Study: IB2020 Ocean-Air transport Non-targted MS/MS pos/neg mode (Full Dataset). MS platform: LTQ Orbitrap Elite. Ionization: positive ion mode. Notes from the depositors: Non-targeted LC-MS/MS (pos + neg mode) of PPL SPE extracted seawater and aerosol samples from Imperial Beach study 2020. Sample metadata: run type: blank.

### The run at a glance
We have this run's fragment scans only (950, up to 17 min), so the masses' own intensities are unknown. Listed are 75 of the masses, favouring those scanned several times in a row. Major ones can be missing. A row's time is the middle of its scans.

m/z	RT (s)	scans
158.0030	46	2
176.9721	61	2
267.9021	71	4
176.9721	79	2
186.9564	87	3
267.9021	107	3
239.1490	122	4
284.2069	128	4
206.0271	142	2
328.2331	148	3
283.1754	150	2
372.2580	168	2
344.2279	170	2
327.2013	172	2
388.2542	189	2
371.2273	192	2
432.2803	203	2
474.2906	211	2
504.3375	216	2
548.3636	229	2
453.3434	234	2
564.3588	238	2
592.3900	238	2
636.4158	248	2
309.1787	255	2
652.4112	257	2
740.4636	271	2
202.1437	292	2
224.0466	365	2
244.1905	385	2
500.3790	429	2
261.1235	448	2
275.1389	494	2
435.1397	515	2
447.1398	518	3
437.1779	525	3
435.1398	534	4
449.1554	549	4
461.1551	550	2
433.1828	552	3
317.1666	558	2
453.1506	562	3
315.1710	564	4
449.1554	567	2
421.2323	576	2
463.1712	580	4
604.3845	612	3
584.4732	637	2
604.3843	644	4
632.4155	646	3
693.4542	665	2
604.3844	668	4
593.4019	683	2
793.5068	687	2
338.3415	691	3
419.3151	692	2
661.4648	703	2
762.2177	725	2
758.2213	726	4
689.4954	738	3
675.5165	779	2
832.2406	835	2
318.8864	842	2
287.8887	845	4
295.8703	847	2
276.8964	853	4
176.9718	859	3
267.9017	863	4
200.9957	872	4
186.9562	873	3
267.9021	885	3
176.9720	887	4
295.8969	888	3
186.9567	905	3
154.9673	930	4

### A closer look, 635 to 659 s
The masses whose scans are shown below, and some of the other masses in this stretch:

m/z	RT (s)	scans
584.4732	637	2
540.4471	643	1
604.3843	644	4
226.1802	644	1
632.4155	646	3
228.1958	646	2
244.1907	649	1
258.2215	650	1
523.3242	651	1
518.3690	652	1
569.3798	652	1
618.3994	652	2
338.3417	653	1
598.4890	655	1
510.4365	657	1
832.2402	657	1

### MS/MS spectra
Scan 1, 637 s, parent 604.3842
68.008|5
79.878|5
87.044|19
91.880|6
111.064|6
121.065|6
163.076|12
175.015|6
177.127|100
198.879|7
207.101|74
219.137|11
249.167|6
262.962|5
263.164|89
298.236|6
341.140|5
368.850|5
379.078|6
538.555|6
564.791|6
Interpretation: [M+NH4]+ of C34H50O8, probably Cc1cc(CCC(=O)OCCOCCOCCOC(=O)CCc2cc(C)c(O)c(C(C)(C)C)c2)cc(C(C)(C)C)c1O. (p = 0.82). Class: Benzene and substituted derivatives.
Annotated peaks:
- 298.236 C17H32NO3+
- 263.164 C16H23O3+ (*CCOC(=O)CCc1cc(C)c(O)c(C(C)(C)C)c1)
- 219.137 C14H19O2+ (*C(=O)CCc1cc(C)c(O)c(C(C)(C)C)c1)
- 207.101 C12H15O3+
- 177.127 C12H17O+ (*Cc1cc(C)c(O)c(C(C)(C)C)c1)
- 163.076 C10H11O2+
- 121.065 C8H9O+
- 87.044 C4H7O2+
Candidates for C34H50O8 [M+NH4]+, with the chance of each:
- Cc1cc(CCC(=O)OCCOCCOCCOC(=O)CCc2cc(C)c(O)c(C(C)(C)C)c2)cc(C(C)(C)C)c1O 82%
- other 18%

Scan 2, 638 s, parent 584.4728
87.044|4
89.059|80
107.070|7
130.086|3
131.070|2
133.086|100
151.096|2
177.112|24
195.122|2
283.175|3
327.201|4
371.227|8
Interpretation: [M+NH4]+ of C30H62O9; a weak lead is CCCCCCCCCCCCCCOCCOCCOCCOCCOCCOCCOCCOCCO or something close to it. (p = 0.63). Class: Organooxygen compounds.
Annotated peaks:
- 371.227 C16H35O9+
- 327.201 C14H31O8+
- 177.112 C8H17O4+
- 133.086 C6H13O3+
- 107.070 C4H11O3+
- 89.059 C4H9O2+
- 87.044 C4H7O2+

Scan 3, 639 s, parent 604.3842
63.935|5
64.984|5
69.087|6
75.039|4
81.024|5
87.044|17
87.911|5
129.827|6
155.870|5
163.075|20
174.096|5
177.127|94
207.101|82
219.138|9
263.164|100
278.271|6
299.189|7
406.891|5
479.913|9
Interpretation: [M+NH4]+ of C34H50O8, probably Cc1cc(CCC(=O)OCCOCCOCCOC(=O)CCc2cc(C)c(O)c(C(C)(C)C)c2)cc(C(C)(C)C)c1O. (p = 0.82). Class: Benzene and substituted derivatives.
Annotated peaks:
- 263.164 C16H23O3+ (*CCOC(=O)CCc1cc(C)c(O)c(C(C)(C)C)c1)
- 219.138 C14H19O2+ (*C(=O)CCc1cc(C)c(O)c(C(C)(C)C)c1)
- 207.101 C12H15O3+
- 177.127 C12H17O+ (*Cc1cc(C)c(O)c(C(C)(C)C)c1)
- 163.075 C10H11O2+
- 87.044 C4H7O2+
Candidates for C34H50O8 [M+NH4]+, with the chance of each:
- Cc1cc(CCC(=O)OCCOCCOCCOC(=O)CCc2cc(C)c(O)c(C(C)(C)C)c2)cc(C(C)(C)C)c1O 82%
- other 18%

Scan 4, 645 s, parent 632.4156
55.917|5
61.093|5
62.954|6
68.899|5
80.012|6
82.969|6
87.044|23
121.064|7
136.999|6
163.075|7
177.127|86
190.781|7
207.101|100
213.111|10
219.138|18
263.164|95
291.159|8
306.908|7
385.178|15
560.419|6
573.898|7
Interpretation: C36H58NO8+; most likely C36H54O8 as [M+NH4]+. No structure assigned. (p = 0.72).
Annotated peaks:
- 291.159 C17H23O4+
- 263.164 C16H23O3+
- 219.138 C14H19O2+
- 213.111 C11H17O4+
- 207.101 C12H15O3+
- 177.127 C12H17O+
- 163.075 C10H11O2+
- 121.064 C8H9O+
- 87.044 C4H7O2+
Candidates for C36H54O8 [M+NH4]+, with the chance of each:
- Cc1cc(CCC(=O)OCCOCCCCOCCOC(=O)CCc2cc(C)c(O)c(C(C)(C)C)c2)cc(C(C)(C)C)c1O (in silico) 16%
- other 84%

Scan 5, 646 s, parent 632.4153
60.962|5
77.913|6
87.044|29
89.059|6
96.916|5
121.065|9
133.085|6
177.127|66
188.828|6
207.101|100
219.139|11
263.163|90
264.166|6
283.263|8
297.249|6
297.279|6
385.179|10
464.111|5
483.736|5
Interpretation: C36H58NO8+; most likely C36H54O8 as [M+NH4]+. No structure assigned. (p = 0.73).
Annotated peaks:
- 297.279 C19H37O2+
- 283.263 C18H35O2+
- 263.163 C16H23O3+
- 219.139 C14H19O2+
- 207.101 C12H15O3+
- 177.127 C12H17O+
- 121.065 C8H9O+
- 87.044 C4H7O2+
Candidates for C36H54O8 [M+NH4]+, with the chance of each:
- Cc1cc(CCC(=O)OCCOCCCCOCCOC(=O)CCc2cc(C)c(O)c(C(C)(C)C)c2)cc(C(C)(C)C)c1O (in silico) 16%
- other 84%

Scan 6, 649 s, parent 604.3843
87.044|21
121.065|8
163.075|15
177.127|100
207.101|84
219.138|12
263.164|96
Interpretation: [M+NH4]+ of C34H50O8, probably Cc1cc(CCC(=O)OCCOCCOCCOC(=O)CCc2cc(C)c(O)c(C(C)(C)C)c2)cc(C(C)(C)C)c1O. (p = 0.85). Class: Benzene and substituted derivatives.
Annotated peaks:
- 263.164 C16H23O3+ (*CCOC(=O)CCc1cc(C)c(O)c(C(C)(C)C)c1)
- 219.138 C14H19O2+ (*C(=O)CCc1cc(C)c(O)c(C(C)(C)C)c1)
- 207.101 C12H15O3+
- 177.127 C12H17O+ (*Cc1cc(C)c(O)c(C(C)(C)C)c1)
- 163.075 C10H11O2+
- 121.065 C8H9O+
- 87.044 C4H7O2+
Candidates for C34H50O8 [M+NH4]+, with the chance of each:
- Cc1cc(CCC(=O)OCCOCCOCCOC(=O)CCc2cc(C)c(O)c(C(C)(C)C)c2)cc(C(C)(C)C)c1O 85%
- other 15%

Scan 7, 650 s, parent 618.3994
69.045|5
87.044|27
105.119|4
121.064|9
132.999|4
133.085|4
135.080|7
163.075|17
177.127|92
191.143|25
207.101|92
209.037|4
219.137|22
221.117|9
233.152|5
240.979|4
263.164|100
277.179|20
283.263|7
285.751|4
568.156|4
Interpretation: C35H56NO8+; most likely C35H52O8 as [M+NH4]+. No structure assigned. (p = 0.92). Class: Benzene and substituted derivatives.
Annotated peaks:
- 283.263 C18H35O2+
- 277.179 C17H25O3+
- 263.164 C16H23O3+
- 233.152 C15H21O2+
- 221.117 C13H17O3+
- 219.137 C14H19O2+
- 207.101 C12H15O3+
- 191.143 C13H19O+
- 177.127 C12H17O+
- 163.075 C10H11O2+
- 135.080 C9H11O+
- 121.064 C8H9O+
- 87.044 C4H7O2+
Candidates for C35H52O8 [M+NH4]+, with the chance of each:
- COc1c(C)cc(CCC(=O)OCCOCCOCCOC(=O)CCc2cc(C)c(O)c(C(C)(C)C)c2)cc1C(C)(C)C 6%
- CCC(C)(C)c1cc(CCC(=O)OCCOCCOCCOC(=O)CCc2cc(C)c(O)c(C(C)(C)C)c2)cc(C)c1O (in silico) 5%
- Cc1cc(CCC(=O)OCCOCCOCCOC(=O)CCc2cc(C(C)(C)C)c(O)c(C)c2C)cc(C(C)(C)C)c1O (in silico) 3%
- other 86%

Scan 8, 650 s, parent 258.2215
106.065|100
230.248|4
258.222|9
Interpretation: C18H28N+; most likely C18H27N as [M+H]+. No structure assigned. (p = 0.78).
Annotated peaks:
- 258.222 C18H28N+ precursor
- 106.065 C7H8N+

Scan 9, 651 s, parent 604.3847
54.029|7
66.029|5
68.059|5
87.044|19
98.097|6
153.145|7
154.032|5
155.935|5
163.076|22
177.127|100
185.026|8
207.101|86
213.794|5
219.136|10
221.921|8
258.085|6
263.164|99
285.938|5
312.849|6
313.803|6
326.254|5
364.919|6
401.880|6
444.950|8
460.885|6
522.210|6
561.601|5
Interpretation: [M+NH4]+ of C34H50O8, probably Cc1cc(CCC(=O)OCCOCCOCCOC(=O)CCc2cc(C)c(O)c(C(C)(C)C)c2)cc(C(C)(C)C)c1O. (p = 0.81). Class: Benzene and substituted derivatives.
Annotated peaks:
- 263.164 C16H23O3+ (*CCOC(=O)CCc1cc(C)c(O)c(C(C)(C)C)c1)
- 219.136 C14H19O2+ (*C(=O)CCc1cc(C)c(O)c(C(C)(C)C)c1)
- 207.101 C12H15O3+
- 177.127 C12H17O+ (*Cc1cc(C)c(O)c(C(C)(C)C)c1)
- 163.076 C10H11O2+
- 87.044 C4H7O2+
Candidates for C34H50O8 [M+NH4]+, with the chance of each:
- Cc1cc(CCC(=O)OCCOCCOCCOC(=O)CCc2cc(C)c(O)c(C(C)(C)C)c2)cc(C(C)(C)C)c1O 81%
- other 19%

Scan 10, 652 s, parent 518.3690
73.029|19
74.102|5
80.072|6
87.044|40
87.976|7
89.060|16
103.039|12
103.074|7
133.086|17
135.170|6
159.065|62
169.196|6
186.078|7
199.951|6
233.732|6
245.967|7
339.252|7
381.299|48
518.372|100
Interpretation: Formula candidates: C27H52NO8+, score 0.34.

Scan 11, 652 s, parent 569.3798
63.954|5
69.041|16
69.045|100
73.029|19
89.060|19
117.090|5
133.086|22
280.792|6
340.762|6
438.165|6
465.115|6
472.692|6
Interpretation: Ion formula probably C30H58NaO6S+. This ion alone may not settle the call.

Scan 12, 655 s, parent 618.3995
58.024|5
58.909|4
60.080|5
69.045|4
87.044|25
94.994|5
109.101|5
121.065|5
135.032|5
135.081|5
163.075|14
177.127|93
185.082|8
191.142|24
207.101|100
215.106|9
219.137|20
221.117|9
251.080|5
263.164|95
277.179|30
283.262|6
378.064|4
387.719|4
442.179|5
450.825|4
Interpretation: C35H56NO8+; most likely C35H52O8 as [M+NH4]+. No structure assigned. (p = 0.91). Class: Benzene and substituted derivatives.
Annotated peaks:
- 283.262 C18H35O2+
- 277.179 C17H25O3+
- 263.164 C16H23O3+
- 221.117 C13H17O3+
- 219.137 C14H19O2+
- 215.106 C14H15O2+
- 207.101 C12H15O3+
- 191.142 C13H19O+
- 185.082 C9H13O4+
- 177.127 C12H17O+
- 163.075 C10H11O2+
- 135.081 C9H11O+
- 121.065 C8H9O+
- 109.101 C8H13+
- 87.044 C4H7O2+
Candidates for C35H52O8 [M+NH4]+, with the chance of each:
- COc1c(C)cc(CCC(=O)OCCOCCOCCOC(=O)CCc2cc(C)c(O)c(C(C)(C)C)c2)cc1C(C)(C)C 6%
- CCC(C)(C)c1cc(CCC(=O)OCCOCCOCCOC(=O)CCc2cc(C)c(O)c(C(C)(C)C)c2)cc(C)c1O (in silico) 5%
- Cc1cc(CCC(=O)OCCOCCOCCOC(=O)CCc2cc(C(C)(C)C)c(O)c(C)c2C)cc(C(C)(C)C)c1O (in silico) 3%
- other 86%

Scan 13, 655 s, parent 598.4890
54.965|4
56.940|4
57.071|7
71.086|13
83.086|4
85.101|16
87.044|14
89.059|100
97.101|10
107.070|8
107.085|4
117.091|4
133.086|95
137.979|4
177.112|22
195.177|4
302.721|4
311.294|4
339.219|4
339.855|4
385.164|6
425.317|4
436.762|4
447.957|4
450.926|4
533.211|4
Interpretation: [M+NH4]+ of C31H64O9; a weak lead is CCCCCCCCCCCCCCCOCCOCCOCCOCCOCCOCCOCCOCCO or something close to it. (p = 0.64). Class: Organooxygen compounds.
Annotated peaks:
- 117.091 C6H13O2+
- 107.085 C8H11+
- 107.070 C4H11O3+
- 97.101 C7H13+
- 87.044 C4H7O2+
- 85.101 C6H13+
- 71.086 C5H11+
- 57.071 C4H9+

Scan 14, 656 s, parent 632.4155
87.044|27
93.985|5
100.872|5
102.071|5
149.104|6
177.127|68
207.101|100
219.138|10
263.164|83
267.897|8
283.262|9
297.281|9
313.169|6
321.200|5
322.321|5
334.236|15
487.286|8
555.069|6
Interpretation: C36H58NO8+; most likely C36H54O8 as [M+NH4]+. No structure assigned. (p = 0.72).
Annotated peaks:
- 334.236 C20H32NO3+
- 283.262 C18H35O2+
- 263.164 C16H23O3+
- 219.138 C14H19O2+
- 207.101 C12H15O3+
- 177.127 C12H17O+
- 87.044 C4H7O2+
Candidates for C36H54O8 [M+NH4]+, with the chance of each:
- Cc1cc(CCC(=O)OCCOCCCCOCCOC(=O)CCc2cc(C)c(O)c(C(C)(C)C)c2)cc(C(C)(C)C)c1O (in silico) 16%
- other 84%

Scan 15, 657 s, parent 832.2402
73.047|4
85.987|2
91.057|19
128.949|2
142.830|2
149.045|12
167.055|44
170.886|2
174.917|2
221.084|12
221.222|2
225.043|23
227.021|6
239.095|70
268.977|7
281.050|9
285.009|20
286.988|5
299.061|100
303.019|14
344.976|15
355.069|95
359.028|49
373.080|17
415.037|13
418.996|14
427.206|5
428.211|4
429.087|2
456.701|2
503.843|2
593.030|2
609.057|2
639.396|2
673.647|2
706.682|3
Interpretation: Likely siloxane background ion. (p = 0.95)

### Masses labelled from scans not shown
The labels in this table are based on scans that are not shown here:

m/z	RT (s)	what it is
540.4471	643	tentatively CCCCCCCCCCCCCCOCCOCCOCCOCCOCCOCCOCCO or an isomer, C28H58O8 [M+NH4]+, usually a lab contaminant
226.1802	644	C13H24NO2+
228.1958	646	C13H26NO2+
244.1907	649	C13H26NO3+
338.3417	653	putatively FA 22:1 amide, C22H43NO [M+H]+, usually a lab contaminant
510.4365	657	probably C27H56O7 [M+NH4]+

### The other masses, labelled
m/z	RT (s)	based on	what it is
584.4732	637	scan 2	tentatively CCCCCCCCCCCCCCOCCOCCOCCOCCOCCOCCOCCOCCO or an isomer, C30H62O9 [M+NH4]+, usually a lab contaminant
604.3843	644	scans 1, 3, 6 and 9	likely Cc1cc(CCC(=O)OCCOCCOCCOC(=O)CCc2cc(C)c(O)c(C(C)(C)C)c2)cc(C(C)(C)C)c1O, C34H50O8 [M+NH4]+, usually a lab contaminant
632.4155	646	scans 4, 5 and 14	probably C36H54O8 [M+NH4]+
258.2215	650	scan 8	probably C18H27N [M+H]+
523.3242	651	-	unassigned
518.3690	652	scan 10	unassigned
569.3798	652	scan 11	tentatively C30H58NaO6S+
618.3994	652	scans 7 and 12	probably C35H52O8 [M+NH4]+
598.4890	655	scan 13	tentatively CCCCCCCCCCCCCCCOCCOCCOCCOCCOCCOCCOCCOCCO or an isomer, C31H64O9 [M+NH4]+, usually a lab contaminant
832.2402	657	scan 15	probably a siloxane background ion